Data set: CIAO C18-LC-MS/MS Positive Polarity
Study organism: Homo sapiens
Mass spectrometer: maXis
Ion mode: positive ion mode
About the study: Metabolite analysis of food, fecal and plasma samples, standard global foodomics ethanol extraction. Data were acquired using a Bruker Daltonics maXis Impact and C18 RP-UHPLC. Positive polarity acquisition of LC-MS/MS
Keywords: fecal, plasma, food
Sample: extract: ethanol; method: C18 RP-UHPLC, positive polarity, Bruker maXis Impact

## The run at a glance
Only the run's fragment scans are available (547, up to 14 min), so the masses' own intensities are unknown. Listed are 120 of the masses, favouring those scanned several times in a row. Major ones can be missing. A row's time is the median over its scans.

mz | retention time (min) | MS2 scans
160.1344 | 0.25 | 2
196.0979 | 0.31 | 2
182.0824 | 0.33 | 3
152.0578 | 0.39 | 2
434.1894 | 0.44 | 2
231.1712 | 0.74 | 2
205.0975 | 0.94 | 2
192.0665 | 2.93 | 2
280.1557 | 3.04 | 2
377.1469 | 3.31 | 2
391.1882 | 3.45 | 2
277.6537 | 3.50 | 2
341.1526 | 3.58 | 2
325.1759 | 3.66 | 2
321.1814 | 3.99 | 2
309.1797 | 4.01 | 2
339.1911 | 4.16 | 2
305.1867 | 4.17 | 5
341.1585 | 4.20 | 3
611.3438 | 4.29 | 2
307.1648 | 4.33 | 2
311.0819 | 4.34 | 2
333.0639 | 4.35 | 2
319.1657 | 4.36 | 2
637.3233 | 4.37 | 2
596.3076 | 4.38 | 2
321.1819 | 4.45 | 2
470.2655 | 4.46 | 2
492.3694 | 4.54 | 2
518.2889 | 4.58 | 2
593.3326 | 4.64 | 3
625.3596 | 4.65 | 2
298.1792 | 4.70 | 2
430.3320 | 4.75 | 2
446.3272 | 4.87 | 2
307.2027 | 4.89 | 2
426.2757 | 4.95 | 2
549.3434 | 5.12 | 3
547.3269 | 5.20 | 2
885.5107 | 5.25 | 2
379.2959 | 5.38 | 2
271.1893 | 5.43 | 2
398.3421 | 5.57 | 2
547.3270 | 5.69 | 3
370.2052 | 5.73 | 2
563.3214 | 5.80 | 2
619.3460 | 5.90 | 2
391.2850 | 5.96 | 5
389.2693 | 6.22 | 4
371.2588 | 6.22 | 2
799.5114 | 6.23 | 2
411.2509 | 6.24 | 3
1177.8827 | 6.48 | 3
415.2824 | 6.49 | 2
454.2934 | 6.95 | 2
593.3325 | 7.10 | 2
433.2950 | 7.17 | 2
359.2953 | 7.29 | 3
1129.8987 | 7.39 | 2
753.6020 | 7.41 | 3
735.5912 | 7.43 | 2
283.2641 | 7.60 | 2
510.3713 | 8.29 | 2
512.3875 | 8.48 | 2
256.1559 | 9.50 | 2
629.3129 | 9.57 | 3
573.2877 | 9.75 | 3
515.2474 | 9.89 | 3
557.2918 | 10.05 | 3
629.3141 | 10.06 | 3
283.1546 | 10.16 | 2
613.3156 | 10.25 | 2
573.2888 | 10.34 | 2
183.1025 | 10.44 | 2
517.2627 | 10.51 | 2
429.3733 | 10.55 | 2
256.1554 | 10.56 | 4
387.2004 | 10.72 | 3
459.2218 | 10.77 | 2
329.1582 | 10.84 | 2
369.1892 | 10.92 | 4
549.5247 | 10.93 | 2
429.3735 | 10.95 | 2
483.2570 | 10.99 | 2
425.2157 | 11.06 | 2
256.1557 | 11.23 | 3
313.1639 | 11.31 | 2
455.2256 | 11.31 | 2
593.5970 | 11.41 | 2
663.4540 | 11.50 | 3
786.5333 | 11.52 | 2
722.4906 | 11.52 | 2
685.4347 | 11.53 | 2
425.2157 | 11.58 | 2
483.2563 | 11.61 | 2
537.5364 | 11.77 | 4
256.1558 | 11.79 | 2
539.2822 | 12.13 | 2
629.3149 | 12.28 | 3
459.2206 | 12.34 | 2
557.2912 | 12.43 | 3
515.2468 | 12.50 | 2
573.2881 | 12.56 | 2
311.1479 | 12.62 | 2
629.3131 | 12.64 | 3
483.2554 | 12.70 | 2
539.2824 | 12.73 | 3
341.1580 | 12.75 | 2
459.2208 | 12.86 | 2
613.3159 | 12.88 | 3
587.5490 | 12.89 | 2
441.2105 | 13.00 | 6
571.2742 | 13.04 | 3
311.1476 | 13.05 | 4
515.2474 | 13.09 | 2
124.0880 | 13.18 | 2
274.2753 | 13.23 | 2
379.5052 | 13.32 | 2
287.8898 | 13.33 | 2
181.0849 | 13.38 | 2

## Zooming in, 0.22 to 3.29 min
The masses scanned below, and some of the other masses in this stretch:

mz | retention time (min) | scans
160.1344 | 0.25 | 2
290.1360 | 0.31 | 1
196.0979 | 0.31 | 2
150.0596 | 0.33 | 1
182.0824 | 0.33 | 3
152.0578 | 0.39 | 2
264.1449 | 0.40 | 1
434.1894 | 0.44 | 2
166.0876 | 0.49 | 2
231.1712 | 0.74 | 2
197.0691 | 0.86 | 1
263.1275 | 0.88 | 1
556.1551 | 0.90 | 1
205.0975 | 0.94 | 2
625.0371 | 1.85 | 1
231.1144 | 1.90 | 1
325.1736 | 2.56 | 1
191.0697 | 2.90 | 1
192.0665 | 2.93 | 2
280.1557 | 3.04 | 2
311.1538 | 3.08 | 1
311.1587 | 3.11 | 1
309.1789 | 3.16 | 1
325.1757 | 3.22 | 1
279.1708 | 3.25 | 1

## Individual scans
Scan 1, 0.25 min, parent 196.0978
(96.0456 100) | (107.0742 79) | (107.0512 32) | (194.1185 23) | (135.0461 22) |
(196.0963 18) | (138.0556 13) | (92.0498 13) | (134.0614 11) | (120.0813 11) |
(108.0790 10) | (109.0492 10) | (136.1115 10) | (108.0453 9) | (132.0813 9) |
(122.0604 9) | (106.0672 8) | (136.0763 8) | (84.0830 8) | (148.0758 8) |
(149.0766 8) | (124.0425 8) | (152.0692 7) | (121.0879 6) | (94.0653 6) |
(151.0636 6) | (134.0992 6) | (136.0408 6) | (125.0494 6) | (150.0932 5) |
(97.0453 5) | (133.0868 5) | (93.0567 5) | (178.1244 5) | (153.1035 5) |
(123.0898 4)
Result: The ion is C10H14NO3+. This scan alone may not settle the call.
Peak assignments: 92.0498 C6H6N+; 94.0653 C6H8N+; 96.0456 C5H6NO+; 106.0672 C7H8N+ (loss of C3H6O3); 107.0742 C7H9N+•; 108.0453 C6H6NO+ (loss of C4H8O2); 120.0813 C8H10N+ (loss of C2H4O3); 122.0604 C7H8NO+ (loss of C3H6O2); 132.0813 C9H10N+ (loss of CH2O2 + H2O); 134.0614 C8H8NO+ (loss of C2H6O2); 135.0461 C8H7O2+ (loss of C2H7NO); 136.0408 C7H6NO2+ (loss of C3H8O); 136.0763 C8H10NO+ (loss of C2H4O2); 138.0556 C7H8NO2+ (loss of C3H6O); 148.0758 C9H10NO+ (loss of CH4O2); 150.0932 C9H12NO+ (loss of CH2O2); 196.0963 C10H14NO3+ (precursor)

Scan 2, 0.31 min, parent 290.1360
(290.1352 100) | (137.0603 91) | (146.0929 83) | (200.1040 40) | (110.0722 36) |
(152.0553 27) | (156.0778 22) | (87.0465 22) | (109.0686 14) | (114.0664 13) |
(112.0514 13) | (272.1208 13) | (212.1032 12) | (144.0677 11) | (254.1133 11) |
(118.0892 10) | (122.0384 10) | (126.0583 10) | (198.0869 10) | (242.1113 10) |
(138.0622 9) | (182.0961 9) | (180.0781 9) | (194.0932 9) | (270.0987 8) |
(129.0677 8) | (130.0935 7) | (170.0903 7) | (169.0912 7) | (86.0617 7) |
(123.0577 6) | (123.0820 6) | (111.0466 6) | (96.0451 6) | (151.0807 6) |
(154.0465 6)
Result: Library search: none. Formula: undetermined. Mass differences fit C6H12O6 to 110.0722. Fragments with one fitting formula: 146.0929 C5H12N3O2+, 114.0664 C4H8N3O+, 86.0617 C4H8NO+.

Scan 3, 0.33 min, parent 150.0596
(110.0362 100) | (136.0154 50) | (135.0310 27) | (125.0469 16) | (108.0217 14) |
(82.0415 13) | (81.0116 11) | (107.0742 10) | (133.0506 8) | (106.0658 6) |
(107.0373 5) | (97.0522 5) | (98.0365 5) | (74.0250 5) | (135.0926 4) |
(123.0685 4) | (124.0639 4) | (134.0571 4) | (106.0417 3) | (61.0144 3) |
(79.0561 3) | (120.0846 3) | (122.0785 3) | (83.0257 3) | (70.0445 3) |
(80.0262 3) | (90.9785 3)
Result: Best ion formula, uncertain: C5H12NO2S+. Some main peaks are unassigned, so the spectrum may be mixed.

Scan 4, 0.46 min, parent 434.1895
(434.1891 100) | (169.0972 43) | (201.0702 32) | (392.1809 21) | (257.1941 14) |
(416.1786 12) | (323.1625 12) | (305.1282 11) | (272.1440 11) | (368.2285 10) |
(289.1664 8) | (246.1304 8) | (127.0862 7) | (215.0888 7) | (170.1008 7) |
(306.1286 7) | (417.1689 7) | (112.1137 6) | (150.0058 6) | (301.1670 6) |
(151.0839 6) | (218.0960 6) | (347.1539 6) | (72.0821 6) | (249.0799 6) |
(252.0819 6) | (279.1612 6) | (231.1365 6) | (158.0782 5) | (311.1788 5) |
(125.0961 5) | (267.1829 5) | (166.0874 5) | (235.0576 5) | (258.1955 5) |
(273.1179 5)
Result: Likely formula C17H31N5O4S2 ([M+H]+, ion C17H32N5O4S2+). This scan alone may not settle the call.
Peak assignments: 72.0821 C4H10N+; 112.1137 C7H14N+; 166.0874 C9H12NO2+; 231.1365 C10H19N2O4+; 252.0819 C11H14N3O2S+; 267.1829 C13H23N4O2+; 272.1440 C12H22N3O2S+; 306.1286 C15H20N3O2S+; 311.1788 C11H27N4O4S+; 347.1539 C17H23N4O2S+; 392.1809 C15H30N5O3S2+ (loss of C2H2O); 417.1689 C17H29N4O4S2+ (loss of NH3); 434.1891 C17H32N5O4S2+ (precursor)

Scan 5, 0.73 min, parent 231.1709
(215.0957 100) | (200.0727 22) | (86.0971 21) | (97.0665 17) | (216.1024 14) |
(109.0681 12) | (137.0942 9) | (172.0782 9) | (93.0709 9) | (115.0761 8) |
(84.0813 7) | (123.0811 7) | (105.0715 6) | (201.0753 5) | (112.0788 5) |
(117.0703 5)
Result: The ion is C11H23N2O3+. This scan alone may not settle the call. Some main peaks are unassigned, so the spectrum may be mixed.

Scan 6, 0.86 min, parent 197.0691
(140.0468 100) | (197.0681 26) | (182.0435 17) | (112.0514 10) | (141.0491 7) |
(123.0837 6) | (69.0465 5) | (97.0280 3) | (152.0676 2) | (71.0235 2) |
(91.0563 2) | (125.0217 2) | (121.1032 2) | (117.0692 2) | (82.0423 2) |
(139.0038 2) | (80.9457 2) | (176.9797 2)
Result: Tentatively 1,7-dimethyluric acid, Cn1c(=O)[nH]c2[nH]c(=O)n(C)c2c1=O (C7H8N4O3, [M+H]+). Likely class: Imidazopyrimidines.
Peak assignments: 69.0465 C3H5N2+; 112.0514 C4H6N3O+ (loss of C3H3NO2); 140.0468 C5H6N3O2+ (loss of C2H3NO); 182.0435 C6H6N4O3+•
Possible structures for C7H8N4O3 [M+H]+ (probability): 1,7-dimethyluric acid, Cn1c(=O)[nH]c2[nH]c(=O)n(C)c2c1=O, p=58%; 6,8-dihydroxy-3,7-dimethylpurin-2-one, Cn1c(=O)[nH]c(=O)c2c1[nH]c(=O)n2C, p=3%; none of these, p=39%

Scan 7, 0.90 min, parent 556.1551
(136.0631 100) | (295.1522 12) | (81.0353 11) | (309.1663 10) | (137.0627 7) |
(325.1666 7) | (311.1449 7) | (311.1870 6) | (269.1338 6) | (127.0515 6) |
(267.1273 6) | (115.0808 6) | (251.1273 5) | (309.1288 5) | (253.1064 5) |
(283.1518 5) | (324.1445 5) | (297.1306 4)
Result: Likely formula C20H26N7O10P ([M+H]+, ion C20H27N7O10P+).
Peak assignments: 81.0353 C5H5O+; 127.0515 C5H7N2O2+; 136.0631 C5H6N5+; 269.1338 C14H22O3P+
Possible structures for C20H26N7O10P [M+H]+ (probability): Cc1cn(C2CC(OP(=O)(O)OCC3OC(n4cnc5c(N)ncnc54)CC3O)C(CO)O2)c(=O)[nH]c1=O, p=40%; Cc1cn(C2CC(O)C(COP(=O)(O)OC3CC(n4cnc5c(N)ncnc54)OC3CO)O2)c(=O)[nH]c1=O, p=6%; Cc1cn(C2CC(O)C(COP(=O)(O)OC3CC(n4cnc5cnc(N)nc54)OC3CO)O2)c(=O)[nH]c1=O, p=3%; none of these, p=51%

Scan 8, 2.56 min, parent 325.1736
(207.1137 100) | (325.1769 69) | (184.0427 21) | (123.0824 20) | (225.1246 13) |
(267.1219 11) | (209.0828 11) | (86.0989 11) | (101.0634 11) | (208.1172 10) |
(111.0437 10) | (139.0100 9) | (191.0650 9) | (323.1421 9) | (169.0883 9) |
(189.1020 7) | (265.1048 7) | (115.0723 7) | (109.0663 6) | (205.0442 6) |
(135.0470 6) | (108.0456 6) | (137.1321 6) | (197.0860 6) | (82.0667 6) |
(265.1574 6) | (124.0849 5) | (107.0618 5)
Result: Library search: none. Formula: undetermined. Fragments with one fitting formula: 109.0663 C7H9O+, 82.0667 C5H8N+.

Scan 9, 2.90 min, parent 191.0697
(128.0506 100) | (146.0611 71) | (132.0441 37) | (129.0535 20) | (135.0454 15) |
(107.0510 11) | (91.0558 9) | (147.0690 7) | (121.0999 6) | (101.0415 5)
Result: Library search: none. Formula: undetermined. Fragments with one fitting formula: 128.0506 C9H6N+, 107.0510 C7H7O+, 91.0558 C7H7+.

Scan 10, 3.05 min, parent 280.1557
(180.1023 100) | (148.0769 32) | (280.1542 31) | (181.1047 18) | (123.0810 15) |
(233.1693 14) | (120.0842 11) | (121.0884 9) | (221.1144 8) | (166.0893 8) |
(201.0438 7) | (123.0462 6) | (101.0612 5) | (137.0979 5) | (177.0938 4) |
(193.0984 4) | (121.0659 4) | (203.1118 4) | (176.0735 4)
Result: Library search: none. Formula candidates: C15H22NO4+ 0.62. If C15H22NO4+: assigned product ions: 180.1023 C10H14NO2+, 148.0769 C9H10NO+, 137.0979 C9H13O+, 121.0659 C8H9O+, 101.0612 C5H9O2+.

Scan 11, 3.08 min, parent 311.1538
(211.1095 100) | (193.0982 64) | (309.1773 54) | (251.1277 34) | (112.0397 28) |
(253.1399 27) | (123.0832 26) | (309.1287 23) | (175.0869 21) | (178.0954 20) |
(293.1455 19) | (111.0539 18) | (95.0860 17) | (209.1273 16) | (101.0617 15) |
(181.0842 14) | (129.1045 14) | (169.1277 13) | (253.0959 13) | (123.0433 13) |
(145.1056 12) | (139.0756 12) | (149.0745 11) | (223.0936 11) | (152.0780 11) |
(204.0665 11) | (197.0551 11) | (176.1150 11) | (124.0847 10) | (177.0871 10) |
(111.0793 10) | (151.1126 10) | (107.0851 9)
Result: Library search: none. Formula: undetermined. Mass differences fit H2O to 293.1455. Fragments with one fitting formula: 129.1045 C6H13N2O+, 112.0397 C5H6NO2+, 101.0617 C5H9O2+, 95.0860 C7H11+.

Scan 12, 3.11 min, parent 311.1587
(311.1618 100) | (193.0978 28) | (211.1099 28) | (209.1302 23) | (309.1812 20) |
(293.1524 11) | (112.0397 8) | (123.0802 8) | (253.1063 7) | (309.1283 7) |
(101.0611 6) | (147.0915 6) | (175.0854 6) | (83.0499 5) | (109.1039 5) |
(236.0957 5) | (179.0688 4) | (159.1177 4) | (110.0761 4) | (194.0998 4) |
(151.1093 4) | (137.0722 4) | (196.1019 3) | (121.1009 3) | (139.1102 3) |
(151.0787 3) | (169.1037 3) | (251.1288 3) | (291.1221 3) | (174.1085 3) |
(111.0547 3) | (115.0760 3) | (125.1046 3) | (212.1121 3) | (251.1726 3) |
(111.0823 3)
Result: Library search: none. Formula candidates: C15H23N2O5+ 0.09. Fragments with one fitting formula: 169.1037 C13H13+, 159.1177 C12H15+, 112.0397 C5H6NO2+, 111.0823 C7H11O+, 101.0611 C5H9O2+.

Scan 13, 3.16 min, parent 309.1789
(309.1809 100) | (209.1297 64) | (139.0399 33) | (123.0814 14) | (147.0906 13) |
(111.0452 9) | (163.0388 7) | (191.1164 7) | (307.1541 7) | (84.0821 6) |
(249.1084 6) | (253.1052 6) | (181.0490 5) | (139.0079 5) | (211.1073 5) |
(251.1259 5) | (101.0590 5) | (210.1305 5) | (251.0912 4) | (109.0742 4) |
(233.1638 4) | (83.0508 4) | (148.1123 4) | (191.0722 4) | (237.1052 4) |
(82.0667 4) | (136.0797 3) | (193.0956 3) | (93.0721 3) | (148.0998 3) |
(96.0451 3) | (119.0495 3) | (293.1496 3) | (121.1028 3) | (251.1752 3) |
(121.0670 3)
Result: Best ion formula, uncertain: C14H26N2NaO4+.
Peak assignments: 82.0667 C5H8N+; 83.0508 C5H7O+; 84.0821 C5H10N+; 96.0451 C5H6NO+; 109.0742 C4H10N2Na+; 111.0452 C6H7O2+; 119.0495 C8H7O+; 139.0399 C7H7O3+; 147.0906 C7H12N2Na+; 148.1123 C10H14N+; 163.0388 C7H8NaO3+; 181.0490 C7H10NaO4+; 191.1164 C9H16N2NaO+; 193.0956 C8H14N2NaO2+; 209.1297 C11H17N2O2+; 211.1073 C8H16N2NaO3+ (loss of C6H10O); 233.1638 C12H22N2NaO+ (loss of C2H4O3); 251.1259 C12H20NaO4+ (loss of C2H6N2); 251.1752 C12H24N2NaO2+ (loss of C2H2O2); 293.1496 C13H22N2NaO4+ (loss of CH4); 309.1809 C14H26N2NaO4+ (precursor)
Possible structures for C14H26N2O4 [M+Na]+ (probability): CC(O)C(=O)NC1CCCCC1NC(=O)OC(C)(C)C (in silico), p=12%; none of these, p=88%

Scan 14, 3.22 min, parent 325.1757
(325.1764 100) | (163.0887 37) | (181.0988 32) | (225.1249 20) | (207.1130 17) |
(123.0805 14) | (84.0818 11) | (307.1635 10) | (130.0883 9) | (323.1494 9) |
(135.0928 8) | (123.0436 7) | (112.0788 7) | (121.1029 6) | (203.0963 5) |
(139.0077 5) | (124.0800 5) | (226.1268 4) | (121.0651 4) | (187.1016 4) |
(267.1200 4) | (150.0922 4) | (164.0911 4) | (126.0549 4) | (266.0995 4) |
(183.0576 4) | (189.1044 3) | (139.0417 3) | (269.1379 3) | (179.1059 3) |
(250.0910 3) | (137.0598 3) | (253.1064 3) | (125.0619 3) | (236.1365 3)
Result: Best ion formula, uncertain: C16H25N2O5+. This scan alone may not settle the call.
Peak assignments: 84.0818 C5H10N+; 121.0651 C8H9O+; 125.0619 C7H9O2+; 126.0549 C6H8NO2+; 130.0883 C6H12NO2+; 135.0928 C8H11N2+; 150.0922 C9H12NO+; 163.0887 C9H11N2O+; 181.0988 C9H13N2O2+; 187.1016 C12H13NO+•; 189.1044 C11H13N2O+; 203.0963 C12H13NO2+•; 207.1130 C11H15N2O2+; 225.1249 C11H17N2O3+; 325.1764 C16H25N2O5+ (precursor)

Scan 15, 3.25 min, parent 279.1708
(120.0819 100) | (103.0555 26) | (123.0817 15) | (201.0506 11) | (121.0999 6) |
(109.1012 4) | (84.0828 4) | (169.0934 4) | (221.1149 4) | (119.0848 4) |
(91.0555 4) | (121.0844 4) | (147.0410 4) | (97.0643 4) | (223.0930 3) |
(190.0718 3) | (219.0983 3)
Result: [M+H]+ of C15H22N2O3; a weak lead is 2-[[(2S)-2-amino-3-phenylpropanoyl]amino]hexanoic acid, CCCCC(NC(=O)C(N)Cc1ccccc1)C(=O)O or something close to it. Likely class: Carboxylic acids and derivatives. This scan alone may not settle the call.
Peak assignments: 103.0555 C8H7+; 109.1012 C8H13+; 120.0819 C8H10N+

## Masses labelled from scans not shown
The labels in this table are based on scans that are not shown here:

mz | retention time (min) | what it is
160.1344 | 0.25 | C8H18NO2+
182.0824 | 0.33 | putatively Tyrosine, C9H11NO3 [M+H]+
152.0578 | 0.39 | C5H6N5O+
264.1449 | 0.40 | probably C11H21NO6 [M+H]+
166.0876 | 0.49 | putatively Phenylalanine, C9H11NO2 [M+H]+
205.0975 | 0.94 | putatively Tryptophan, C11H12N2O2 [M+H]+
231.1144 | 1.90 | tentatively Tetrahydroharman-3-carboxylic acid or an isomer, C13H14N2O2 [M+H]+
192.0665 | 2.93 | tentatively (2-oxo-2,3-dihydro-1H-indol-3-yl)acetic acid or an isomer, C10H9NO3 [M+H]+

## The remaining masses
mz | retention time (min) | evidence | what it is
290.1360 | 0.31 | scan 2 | unassigned
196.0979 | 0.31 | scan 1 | probably C10H14NO3+
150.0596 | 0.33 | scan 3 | tentatively C5H12NO2S+ (the spectrum may be mixed)
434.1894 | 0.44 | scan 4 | probably C17H31N5O4S2 [M+H]+
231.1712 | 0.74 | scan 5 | probably C11H23N2O3+ (the spectrum may be mixed)
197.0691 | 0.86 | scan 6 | tentatively 1,7-dimethyluric acid, C7H8N4O3 [M+H]+
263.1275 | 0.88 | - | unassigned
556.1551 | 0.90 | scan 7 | probably C20H26N7O10P [M+H]+
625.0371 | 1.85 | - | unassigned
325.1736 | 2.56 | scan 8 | unassigned
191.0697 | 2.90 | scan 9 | unassigned
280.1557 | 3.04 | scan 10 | unassigned
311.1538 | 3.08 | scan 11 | unassigned
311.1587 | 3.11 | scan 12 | unassigned
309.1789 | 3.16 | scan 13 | tentatively C14H26N2NaO4+
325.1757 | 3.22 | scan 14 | tentatively C16H25N2O5+
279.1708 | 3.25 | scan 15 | tentatively 2-[[(2S)-2-amino-3-phenylpropanoyl]amino]hexanoic acid or an isomer, C15H22N2O3 [M+H]+